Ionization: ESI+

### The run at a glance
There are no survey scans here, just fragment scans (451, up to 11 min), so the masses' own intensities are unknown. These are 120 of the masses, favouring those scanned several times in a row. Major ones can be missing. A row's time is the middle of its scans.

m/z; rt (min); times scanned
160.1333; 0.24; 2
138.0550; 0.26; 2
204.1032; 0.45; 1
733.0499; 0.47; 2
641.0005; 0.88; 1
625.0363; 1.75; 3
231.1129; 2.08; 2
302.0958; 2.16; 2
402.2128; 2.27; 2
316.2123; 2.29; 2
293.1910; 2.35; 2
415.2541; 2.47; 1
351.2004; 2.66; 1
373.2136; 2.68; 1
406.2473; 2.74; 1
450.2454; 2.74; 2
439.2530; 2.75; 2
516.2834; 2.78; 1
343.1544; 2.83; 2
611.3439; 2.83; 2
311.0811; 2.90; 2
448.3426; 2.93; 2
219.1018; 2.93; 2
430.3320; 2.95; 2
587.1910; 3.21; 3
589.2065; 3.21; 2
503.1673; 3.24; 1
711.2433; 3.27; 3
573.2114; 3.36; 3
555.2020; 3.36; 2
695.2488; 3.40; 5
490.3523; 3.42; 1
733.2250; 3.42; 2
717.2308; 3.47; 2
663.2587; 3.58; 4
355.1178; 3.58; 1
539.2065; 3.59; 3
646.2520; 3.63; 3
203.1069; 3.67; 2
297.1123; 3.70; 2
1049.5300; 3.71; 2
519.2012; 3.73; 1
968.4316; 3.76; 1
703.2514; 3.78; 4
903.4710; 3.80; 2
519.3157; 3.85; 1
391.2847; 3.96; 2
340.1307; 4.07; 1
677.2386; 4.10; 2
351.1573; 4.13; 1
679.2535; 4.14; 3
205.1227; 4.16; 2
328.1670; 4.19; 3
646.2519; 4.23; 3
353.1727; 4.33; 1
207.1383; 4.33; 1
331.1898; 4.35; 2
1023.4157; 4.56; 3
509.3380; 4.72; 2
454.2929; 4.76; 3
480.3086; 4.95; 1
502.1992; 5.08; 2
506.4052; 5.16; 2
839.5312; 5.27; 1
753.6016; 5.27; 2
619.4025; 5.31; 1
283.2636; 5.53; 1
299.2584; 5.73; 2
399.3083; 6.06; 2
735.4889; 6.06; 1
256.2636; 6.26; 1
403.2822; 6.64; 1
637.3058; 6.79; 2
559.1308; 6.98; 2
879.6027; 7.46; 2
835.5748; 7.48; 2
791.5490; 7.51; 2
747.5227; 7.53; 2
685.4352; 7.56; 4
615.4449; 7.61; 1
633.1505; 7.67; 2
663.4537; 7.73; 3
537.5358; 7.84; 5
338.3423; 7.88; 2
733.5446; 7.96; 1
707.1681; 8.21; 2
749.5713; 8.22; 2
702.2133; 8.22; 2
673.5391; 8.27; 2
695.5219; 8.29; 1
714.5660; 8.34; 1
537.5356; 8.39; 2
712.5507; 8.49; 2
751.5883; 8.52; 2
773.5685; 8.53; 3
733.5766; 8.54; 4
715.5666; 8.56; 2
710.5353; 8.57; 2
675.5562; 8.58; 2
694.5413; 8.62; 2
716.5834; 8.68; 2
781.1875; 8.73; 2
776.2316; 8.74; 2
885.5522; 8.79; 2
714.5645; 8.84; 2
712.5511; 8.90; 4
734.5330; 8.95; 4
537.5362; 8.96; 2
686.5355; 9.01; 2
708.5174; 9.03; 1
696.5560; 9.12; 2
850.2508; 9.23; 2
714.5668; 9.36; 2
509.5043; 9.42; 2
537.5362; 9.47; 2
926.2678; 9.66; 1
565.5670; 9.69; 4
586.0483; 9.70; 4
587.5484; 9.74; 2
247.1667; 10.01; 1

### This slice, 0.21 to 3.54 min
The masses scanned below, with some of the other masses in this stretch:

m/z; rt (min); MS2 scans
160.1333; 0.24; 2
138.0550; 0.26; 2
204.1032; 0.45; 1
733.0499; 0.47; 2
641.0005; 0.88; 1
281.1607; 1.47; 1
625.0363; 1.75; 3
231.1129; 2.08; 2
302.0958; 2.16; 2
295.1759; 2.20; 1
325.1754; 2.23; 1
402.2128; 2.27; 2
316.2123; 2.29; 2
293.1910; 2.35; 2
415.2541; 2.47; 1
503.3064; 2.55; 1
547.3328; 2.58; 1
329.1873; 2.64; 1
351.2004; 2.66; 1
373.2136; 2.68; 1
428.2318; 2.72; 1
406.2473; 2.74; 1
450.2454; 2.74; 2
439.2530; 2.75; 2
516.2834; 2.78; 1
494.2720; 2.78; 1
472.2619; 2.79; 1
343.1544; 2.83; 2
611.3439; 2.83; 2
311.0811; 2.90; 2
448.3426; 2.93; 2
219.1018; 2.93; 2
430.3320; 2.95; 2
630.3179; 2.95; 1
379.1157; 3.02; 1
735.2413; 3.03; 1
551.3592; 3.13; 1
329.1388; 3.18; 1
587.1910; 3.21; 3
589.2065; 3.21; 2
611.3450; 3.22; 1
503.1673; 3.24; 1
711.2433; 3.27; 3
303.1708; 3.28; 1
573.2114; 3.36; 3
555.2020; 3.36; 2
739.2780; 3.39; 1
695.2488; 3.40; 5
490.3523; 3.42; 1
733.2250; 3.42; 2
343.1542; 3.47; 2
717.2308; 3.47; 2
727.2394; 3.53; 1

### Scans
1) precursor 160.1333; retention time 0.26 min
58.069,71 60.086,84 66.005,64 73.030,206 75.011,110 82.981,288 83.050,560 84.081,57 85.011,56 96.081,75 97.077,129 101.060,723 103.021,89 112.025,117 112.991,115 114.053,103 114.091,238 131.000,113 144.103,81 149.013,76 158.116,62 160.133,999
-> The ion is C8H18NO2+. Estimated probability 0.99.
Peak assignments: m/z 83.050 C5H7O+; m/z 84.081 C5H10N+ (loss of C3H8O2); m/z 96.081 C6H10N+; m/z 101.060 C5H9O2+ (loss of C3H9N); m/z 114.091 C6H12NO+ (loss of C2H6O); m/z 144.103 C7H14NO2+ (loss of CH4); m/z 160.133 precursor

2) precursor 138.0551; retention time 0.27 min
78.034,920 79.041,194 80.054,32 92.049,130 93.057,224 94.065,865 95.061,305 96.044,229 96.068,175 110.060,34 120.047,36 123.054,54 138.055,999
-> The ion is C7H8NO2+. Estimated probability 1.00. Likely class: Pyridines and derivatives.
Peak assignments: m/z 78.034 C5H4N+ (loss of C2H4O2); m/z 79.041 C5H5N+•; m/z 92.049 C6H6N+ (loss of CH2O2); m/z 93.057 C6H7N+•; m/z 94.065 C6H8N+ (loss of CO2); m/z 96.044 C5H6NO+ (loss of C2H2O); m/z 138.055 precursor

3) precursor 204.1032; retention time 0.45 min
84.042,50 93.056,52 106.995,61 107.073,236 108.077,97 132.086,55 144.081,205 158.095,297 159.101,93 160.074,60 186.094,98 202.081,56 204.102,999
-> Mass differences fit C2H4O2 to 144.081. Small ions: 144.081 C10H10N+.

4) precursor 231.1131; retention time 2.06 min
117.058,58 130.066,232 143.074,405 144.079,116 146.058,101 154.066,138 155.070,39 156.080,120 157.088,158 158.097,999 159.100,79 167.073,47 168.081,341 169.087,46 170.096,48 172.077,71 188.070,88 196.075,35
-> [M+H]+ of Tetrahydroharman-3-carboxylic acid (C13H14N2O2); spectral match. CC1NC(C(=O)O)Cc2c1[nH]c1ccccc21.
Peak assignments: m/z 130.066 C9H8N+ indolylmethyl (quinolinium); m/z 143.074 C10H9N+•; m/z 154.066 C11H8N+ (loss of C2H7NO2); m/z 158.097 C11H12N+ (loss of C2H3NO2); m/z 168.081 C12H10N+ (loss of CH5NO2); m/z 170.096 C12H12N+ (loss of CH3NO2); m/z 188.070 C11H10NO2+ (loss of C2H5N); m/z 196.075 C13H10NO+ (loss of H2O + NH3)

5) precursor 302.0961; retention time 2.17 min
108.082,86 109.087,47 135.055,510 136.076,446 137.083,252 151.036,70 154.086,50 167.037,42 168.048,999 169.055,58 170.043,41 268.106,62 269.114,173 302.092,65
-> Small ions: 137.083 C6H9N4+, 136.076 C8H10NO+. Possible markers: 136.076 (tyrosine immonium).

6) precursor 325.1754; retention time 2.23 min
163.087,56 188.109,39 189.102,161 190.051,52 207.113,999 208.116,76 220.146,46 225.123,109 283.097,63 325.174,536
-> Best ion formula, uncertain: C16H25N2O5+. This scan alone may not settle the call. Estimated probability 0.55.
Peak assignments: m/z 163.087 C9H11N2O+ (loss of C7H14O4); m/z 189.102 C11H13N2O+ (loss of C5H12O4); m/z 207.113 C11H15N2O2+ (loss of C5H10O3); m/z 225.123 C11H17N2O3+ (loss of C5H8O2); m/z 325.174 precursor

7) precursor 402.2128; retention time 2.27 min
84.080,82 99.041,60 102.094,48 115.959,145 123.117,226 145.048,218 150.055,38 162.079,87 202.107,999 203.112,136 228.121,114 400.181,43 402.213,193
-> Small ions: 123.117 C9H15+, 84.080 C5H10N+.

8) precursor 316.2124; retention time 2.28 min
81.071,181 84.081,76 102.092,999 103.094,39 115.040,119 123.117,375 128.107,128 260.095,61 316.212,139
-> Likely formula C16H29NO5 ([M+H]+, ion C16H30NO5+). Estimated probability 0.90.
Peak assignments: m/z 81.071 C6H9+; m/z 84.081 C5H10N+; m/z 102.092 C5H12NO+; m/z 115.040 C5H7O3+; m/z 123.117 C9H15+ (loss of C7H15NO5); m/z 128.107 C7H14NO+ (loss of C9H16O4); m/z 316.212 precursor
Chance of each structure for C16H29NO5 [M+H]+: COC(=O)CCC(=O)OCCN1C(C)(C)CC(O)CC1(C)C (11%); CC1(C)CC(OC(=O)CCCC(=O)O)CC(C)(C)N1CCO (in silico) (3%); COC(=O)CCC(=O)OC1CC(C)(C)N(CCO)C(C)(C)C1 (in silico) (3%); not listed (83%)

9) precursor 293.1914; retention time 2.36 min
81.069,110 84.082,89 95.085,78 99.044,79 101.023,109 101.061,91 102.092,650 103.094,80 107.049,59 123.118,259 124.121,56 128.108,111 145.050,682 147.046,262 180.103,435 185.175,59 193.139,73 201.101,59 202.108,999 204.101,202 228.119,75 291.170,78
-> Small ions: 102.092 C5H12NO+, 95.085 C7H11+.

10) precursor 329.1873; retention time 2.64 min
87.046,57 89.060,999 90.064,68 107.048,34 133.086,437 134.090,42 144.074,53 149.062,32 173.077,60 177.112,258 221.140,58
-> Small ions: 133.086 C6H13O3+, 89.060 C4H9O2+. Possible markers: 133.086 (polyethylene glycol unit), 89.060 (polyethylene glycol unit). Candidate ion formulas, none certain: C17H30O4P+ 0.16.

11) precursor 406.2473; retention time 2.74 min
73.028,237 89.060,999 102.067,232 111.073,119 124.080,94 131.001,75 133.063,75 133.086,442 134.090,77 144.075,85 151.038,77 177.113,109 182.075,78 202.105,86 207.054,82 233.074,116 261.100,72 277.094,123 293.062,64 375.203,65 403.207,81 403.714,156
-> Small ions: 133.086 C6H13O3+, 89.060 C4H9O2+, 73.028 C3H5O2+. Possible markers: 133.086 (polyethylene glycol unit), 89.060 (polyethylene glycol unit).

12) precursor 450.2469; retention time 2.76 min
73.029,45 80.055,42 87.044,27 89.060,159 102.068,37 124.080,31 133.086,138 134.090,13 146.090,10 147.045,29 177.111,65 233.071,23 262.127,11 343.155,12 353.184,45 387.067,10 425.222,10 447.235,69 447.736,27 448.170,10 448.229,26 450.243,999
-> Small ions: 133.086 C6H13O3+, 89.060 C4H9O2+, 87.044 C4H7O2+, 73.029 C3H5O2+. Possible markers: 133.086 (polyethylene glycol unit), 89.060 (polyethylene glycol unit).

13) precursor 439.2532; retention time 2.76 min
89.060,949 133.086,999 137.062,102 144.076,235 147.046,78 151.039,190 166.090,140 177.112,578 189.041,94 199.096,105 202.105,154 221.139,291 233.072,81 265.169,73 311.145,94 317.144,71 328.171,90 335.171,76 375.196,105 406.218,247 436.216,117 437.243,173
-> Small ions: 144.076 C5H10N3O2+, 133.086 C6H13O3+, 89.060 C4H9O2+. Possible markers: 133.086 (polyethylene glycol unit), 89.060 (polyethylene glycol unit).

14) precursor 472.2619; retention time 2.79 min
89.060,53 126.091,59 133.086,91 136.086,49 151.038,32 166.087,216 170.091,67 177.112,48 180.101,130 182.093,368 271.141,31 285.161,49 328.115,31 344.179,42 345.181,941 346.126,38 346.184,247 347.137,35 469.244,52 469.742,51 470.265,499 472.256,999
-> Small ions: 166.087 C9H12NO2+, 133.086 C6H13O3+, 89.060 C4H9O2+.

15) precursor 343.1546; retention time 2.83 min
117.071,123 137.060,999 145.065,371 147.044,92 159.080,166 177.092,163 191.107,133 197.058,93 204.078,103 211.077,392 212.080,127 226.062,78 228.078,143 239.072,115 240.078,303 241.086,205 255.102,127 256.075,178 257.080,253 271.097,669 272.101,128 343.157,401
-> The ion is C20H23O5+. Estimated probability 0.99.
Peak assignments: m/z 117.071 C9H9+; m/z 137.060 C8H9O2+; m/z 145.065 C10H9O+ (loss of C10H14O4); m/z 147.044 C9H7O2+ (loss of C11H16O3); m/z 159.080 C11H11O+ (loss of C9H12O4); m/z 177.092 C11H13O2+ (loss of C9H10O3); m/z 191.107 C12H15O2+ (loss of C8H8O3); m/z 204.078 C12H12O3+•; m/z 228.078 C14H12O3+•; m/z 240.078 C15H12O3+•; m/z 241.086 C15H13O3+ (loss of C5H10O2); m/z 255.102 C16H15O3+ (loss of C4H8O2); m/z 271.097 C16H15O4+ (loss of C4H8O); m/z 343.157 precursor

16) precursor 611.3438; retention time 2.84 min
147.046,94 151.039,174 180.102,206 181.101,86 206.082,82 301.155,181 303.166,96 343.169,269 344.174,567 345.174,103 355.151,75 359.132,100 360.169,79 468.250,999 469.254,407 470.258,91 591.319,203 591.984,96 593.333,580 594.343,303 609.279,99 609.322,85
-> Likely formula C33H46N4O7 ([M+H]+, ion C33H47N4O7+). Estimated probability 0.93. Likely class: Tetrapyrroles and derivatives.
Peak assignments: m/z 151.039 C8H7O3+; m/z 180.102 C10H14NO2+; m/z 181.101 C14H13+; m/z 206.082 C11H12NO3+; m/z 301.155 C17H21N2O3+; m/z 303.166 C12H23N4O5+; m/z 343.169 C24H23O2+; m/z 344.174 C19H24N2O4+•; m/z 345.174 C23H23NO2+•; m/z 355.151 C16H23N2O7+; m/z 468.250 C26H34N3O5+ (loss of C7H13NO2); m/z 593.333 C33H45N4O6+ (loss of H2O); m/z 594.343 C33H46N4O6+•
Chance of each structure for C33H46N4O7 [M+H]+: CCC1C(C=C2NC(Cc3[nH]c(CC4NC(=O)C(C(C)O)=C4C)c(C)c3CCC(=O)O)=C(CCC(=O)O)C2C)NC(=O)C1C (6%); CC=C1C(O)NC(Cc2[nH]c(C=c3[nH]c(=C(O)C4NC(=O)C(C)C4CC)c(C)c3CCC(=O)O)c(CCC(=O)O)c2C)C1C (6%); not listed (88%)

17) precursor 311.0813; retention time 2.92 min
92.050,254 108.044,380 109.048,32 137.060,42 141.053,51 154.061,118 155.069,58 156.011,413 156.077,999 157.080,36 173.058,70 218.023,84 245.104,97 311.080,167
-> Likely Sulfadimethoxine, COc1cc(NS(=O)(=O)c2ccc(N)cc2)nc(OC)n1 (C12H14N4O4S, [M+H]+). Estimated probability 0.79. Likely class: Benzene and substituted derivatives.
Peak assignments: m/z 92.050 C6H6N+ (*c1ccc(N)cc1); m/z 108.044 C6H6NO+; m/z 137.060 C8H9O2+ (loss of C4H6N4O2S); m/z 154.061 C6H8N3O2+ (*Nc1cc(OC)nc(OC)n1); m/z 156.011 C6H6NO2S+ (*S(=O)(=O)c1ccc(N)cc1); m/z 156.077 C6H10N3O2+ (*Nc1cc(OC)nc(OC)n1); m/z 218.023 C6H8N3O4S+ (*S(=O)(=O)Nc1cc(OC)nc(OC)n1); m/z 245.104 C12H13N4O2+ (loss of H2O2S); m/z 311.080 precursor
Chance of each structure for C12H14N4O4S [M+H]+: Sulfadimethoxine, COc1cc(NS(=O)(=O)c2ccc(N)cc2)nc(OC)n1 (79%); sulphamoprine, COc1cc(OC)nc(NS(=O)(=O)c2ccc(N)cc2)n1 (9%); Sulfadoxine, COc1ncnc(NS(=O)(=O)c2ccc(N)cc2)c1OC (5%); not listed (7%)

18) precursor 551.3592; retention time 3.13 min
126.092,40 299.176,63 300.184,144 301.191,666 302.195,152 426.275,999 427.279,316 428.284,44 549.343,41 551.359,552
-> Best ion formula, uncertain: C32H47N4O4+. Estimated probability 0.50.
Peak assignments: m/z 126.092 C7H12NO+; m/z 299.176 C18H23N2O2+; m/z 300.184 C18H24N2O2+•; m/z 301.191 C18H25N2O2+; m/z 426.275 C25H36N3O3+ (loss of C7H11NO); m/z 551.359 precursor

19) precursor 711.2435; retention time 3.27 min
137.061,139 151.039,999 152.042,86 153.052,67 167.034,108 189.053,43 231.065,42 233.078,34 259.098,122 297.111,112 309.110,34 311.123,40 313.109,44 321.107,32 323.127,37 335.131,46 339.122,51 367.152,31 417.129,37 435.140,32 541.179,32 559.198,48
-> Best ion formula, uncertain: C40H39O12+. This scan alone may not settle the call. Estimated probability 0.80.
Peak assignments: m/z 137.061 C8H9O2+; m/z 151.039 C8H7O3+; m/z 167.034 C8H7O4+; m/z 231.065 C13H11O4+; m/z 259.098 C15H15O4+; m/z 313.109 C18H17O5+; m/z 339.122 C20H19O5+; m/z 559.198 C32H31O9+ (loss of C8H8O3)

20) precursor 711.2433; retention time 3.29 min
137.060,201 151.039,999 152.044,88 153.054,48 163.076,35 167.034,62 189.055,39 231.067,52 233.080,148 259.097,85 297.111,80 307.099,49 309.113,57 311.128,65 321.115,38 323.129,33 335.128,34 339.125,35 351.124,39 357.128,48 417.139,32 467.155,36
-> Best ion formula, uncertain: C40H39O12+. Estimated probability 0.82.
Peak assignments: m/z 137.060 C8H9O2+; m/z 151.039 C8H7O3+; m/z 153.054 C8H9O3+; m/z 167.034 C8H7O4+; m/z 259.097 C15H15O4+; m/z 309.113 C19H17O4+; m/z 311.128 C19H19O4+; m/z 357.128 C27H17O+

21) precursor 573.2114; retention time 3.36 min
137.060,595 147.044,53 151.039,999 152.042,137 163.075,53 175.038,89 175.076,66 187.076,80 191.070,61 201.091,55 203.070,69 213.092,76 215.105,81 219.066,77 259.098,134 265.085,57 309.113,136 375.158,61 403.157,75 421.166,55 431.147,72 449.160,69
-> Best ion formula, uncertain: C33H33O9+. Estimated probability 0.75.
Peak assignments: m/z 137.060 C8H9O2+; m/z 147.044 C9H7O2+; m/z 151.039 C8H7O3+; m/z 163.075 C10H11O2+; m/z 175.038 C10H7O3+; m/z 175.076 C11H11O2+; m/z 187.076 C12H11O2+; m/z 191.070 C11H11O3+; m/z 201.091 C13H13O2+; m/z 203.070 C12H11O3+; m/z 213.092 C14H13O2+; m/z 219.066 C12H11O4+; m/z 265.085 C17H13O3+; m/z 309.113 C19H17O4+; m/z 421.166 C25H25O6+ (loss of C8H8O3); m/z 449.160 C26H25O7+ (loss of C7H8O2)

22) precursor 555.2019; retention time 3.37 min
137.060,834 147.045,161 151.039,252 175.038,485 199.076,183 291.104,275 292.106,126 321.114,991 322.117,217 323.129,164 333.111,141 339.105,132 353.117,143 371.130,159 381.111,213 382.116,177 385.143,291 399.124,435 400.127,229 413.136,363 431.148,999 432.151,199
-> Likely formula C33H30O8 ([M+H]+, ion C33H31O8+). Estimated probability 0.90.
Peak assignments: m/z 137.060 C8H9O2+; m/z 147.045 C9H7O2+; m/z 151.039 C8H7O3+; m/z 199.076 C13H11O2+; m/z 321.114 C20H17O4+; m/z 323.129 C20H19O4+; m/z 353.117 C24H17O3+; m/z 385.143 C25H21O4+ (loss of C8H10O4); m/z 399.124 C25H19O5+ (loss of C8H12O3); m/z 431.148 C26H23O6+ (loss of C7H8O2)

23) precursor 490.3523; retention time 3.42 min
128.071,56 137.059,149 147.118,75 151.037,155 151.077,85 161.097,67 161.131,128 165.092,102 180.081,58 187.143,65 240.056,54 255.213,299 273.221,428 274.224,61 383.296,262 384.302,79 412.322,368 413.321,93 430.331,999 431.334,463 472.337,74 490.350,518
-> Mass differences fit C2H4O2 to 430.331. Small ions: 128.071 C6H10NO2+.

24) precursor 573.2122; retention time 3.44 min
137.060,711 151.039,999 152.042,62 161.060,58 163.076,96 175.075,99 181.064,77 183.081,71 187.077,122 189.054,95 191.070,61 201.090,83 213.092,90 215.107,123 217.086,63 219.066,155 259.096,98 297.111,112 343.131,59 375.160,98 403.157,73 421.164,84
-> Best ion formula, uncertain: C33H33O9+. Estimated probability 0.75.
Peak assignments: m/z 137.060 C8H9O2+; m/z 151.039 C8H7O3+; m/z 161.060 C10H9O2+; m/z 163.076 C10H11O2+; m/z 183.081 C13H11O+; m/z 191.070 C11H11O3+; m/z 213.092 C14H13O2+; m/z 215.107 C14H15O2+; m/z 217.086 C13H13O3+; m/z 219.066 C12H11O4+; m/z 375.160 C24H23O4+ (loss of C9H10O5); m/z 421.164 C25H25O6+ (loss of C8H8O3)

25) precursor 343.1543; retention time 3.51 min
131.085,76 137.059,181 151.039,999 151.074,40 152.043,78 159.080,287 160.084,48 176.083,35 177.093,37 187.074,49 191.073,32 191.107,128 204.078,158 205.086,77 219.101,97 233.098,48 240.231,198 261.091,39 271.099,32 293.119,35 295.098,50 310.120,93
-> Likely formula C20H22O5 ([M+H]+, ion C20H23O5+). Estimated probability 0.84.
Peak assignments: m/z 131.085 C10H11+; m/z 137.059 C8H9O2+; m/z 151.039 C8H7O3+ (loss of C12H16O2); m/z 159.080 C11H11O+ (loss of C9H12O4); m/z 191.107 C12H15O2+ (loss of C8H8O3); m/z 204.078 C12H12O3+•; m/z 205.086 C12H13O3+ (loss of C8H10O2); m/z 295.098 C18H15O4+
Chance of each structure for C20H22O5 [M+H]+: COc1cc(C2OC(c3ccc(O)c(OC)c3)C(C)=C2C)ccc1O (18%); not listed (82%)

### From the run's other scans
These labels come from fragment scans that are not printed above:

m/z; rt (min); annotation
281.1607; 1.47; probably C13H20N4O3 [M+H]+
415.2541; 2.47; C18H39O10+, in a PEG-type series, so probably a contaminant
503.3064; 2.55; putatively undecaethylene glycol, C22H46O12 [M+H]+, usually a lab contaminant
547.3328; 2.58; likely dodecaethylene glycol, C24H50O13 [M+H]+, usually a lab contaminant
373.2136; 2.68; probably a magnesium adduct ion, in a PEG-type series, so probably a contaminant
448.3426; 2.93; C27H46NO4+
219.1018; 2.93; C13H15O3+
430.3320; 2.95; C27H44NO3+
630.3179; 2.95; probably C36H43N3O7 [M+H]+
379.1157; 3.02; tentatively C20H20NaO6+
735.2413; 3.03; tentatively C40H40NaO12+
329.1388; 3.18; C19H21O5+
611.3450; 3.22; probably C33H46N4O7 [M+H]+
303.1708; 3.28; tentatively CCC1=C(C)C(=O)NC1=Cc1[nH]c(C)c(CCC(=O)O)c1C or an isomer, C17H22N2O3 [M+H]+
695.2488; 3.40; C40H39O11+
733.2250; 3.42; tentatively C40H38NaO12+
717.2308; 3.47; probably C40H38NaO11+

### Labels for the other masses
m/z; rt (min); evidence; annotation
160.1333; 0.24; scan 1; C8H18NO2+
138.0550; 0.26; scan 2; C7H8NO2+
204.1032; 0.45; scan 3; unknown
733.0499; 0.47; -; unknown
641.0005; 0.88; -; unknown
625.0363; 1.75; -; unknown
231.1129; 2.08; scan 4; putatively Tetrahydroharman-3-carboxylic acid, C13H14N2O2 [M+H]+
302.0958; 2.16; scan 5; unknown
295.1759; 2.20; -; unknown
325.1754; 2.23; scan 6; tentatively C16H25N2O5+
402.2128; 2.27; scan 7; unknown
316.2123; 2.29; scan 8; probably C16H29NO5 [M+H]+
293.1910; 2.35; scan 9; unknown
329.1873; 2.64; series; likely an ethoxylated polymer, one of a series with steps of C2H4O
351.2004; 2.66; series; likely an ethoxylated polymer, one of a series with steps of C2H4O
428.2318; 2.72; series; likely an ethoxylated polymer, one of a series with steps of C2H4O
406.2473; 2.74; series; likely an ethoxylated polymer, one of a series with steps of C2H4O
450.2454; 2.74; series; likely an ethoxylated polymer, one of a series with steps of C2H4O
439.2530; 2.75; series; likely an ethoxylated polymer, one of a series with steps of C2H4O
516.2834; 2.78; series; likely an ethoxylated polymer, one of a series with steps of C2H4O
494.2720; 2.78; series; likely an ethoxylated polymer, one of a series with steps of C2H4O
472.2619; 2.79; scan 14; unknown
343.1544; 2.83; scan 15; C20H23O5+
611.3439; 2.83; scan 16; probably C33H46N4O7 [M+H]+
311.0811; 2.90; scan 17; likely Sulfadimethoxine, C12H14N4O4S [M+H]+, often an added standard
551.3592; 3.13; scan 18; tentatively C32H47N4O4+
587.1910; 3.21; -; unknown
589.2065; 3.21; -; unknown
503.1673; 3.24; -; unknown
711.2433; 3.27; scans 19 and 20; tentatively C40H39O12+
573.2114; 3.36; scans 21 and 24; tentatively C33H33O9+
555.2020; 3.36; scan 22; probably C33H30O8 [M+H]+
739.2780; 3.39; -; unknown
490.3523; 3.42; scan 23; unknown
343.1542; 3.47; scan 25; probably C20H22O5 [M+H]+
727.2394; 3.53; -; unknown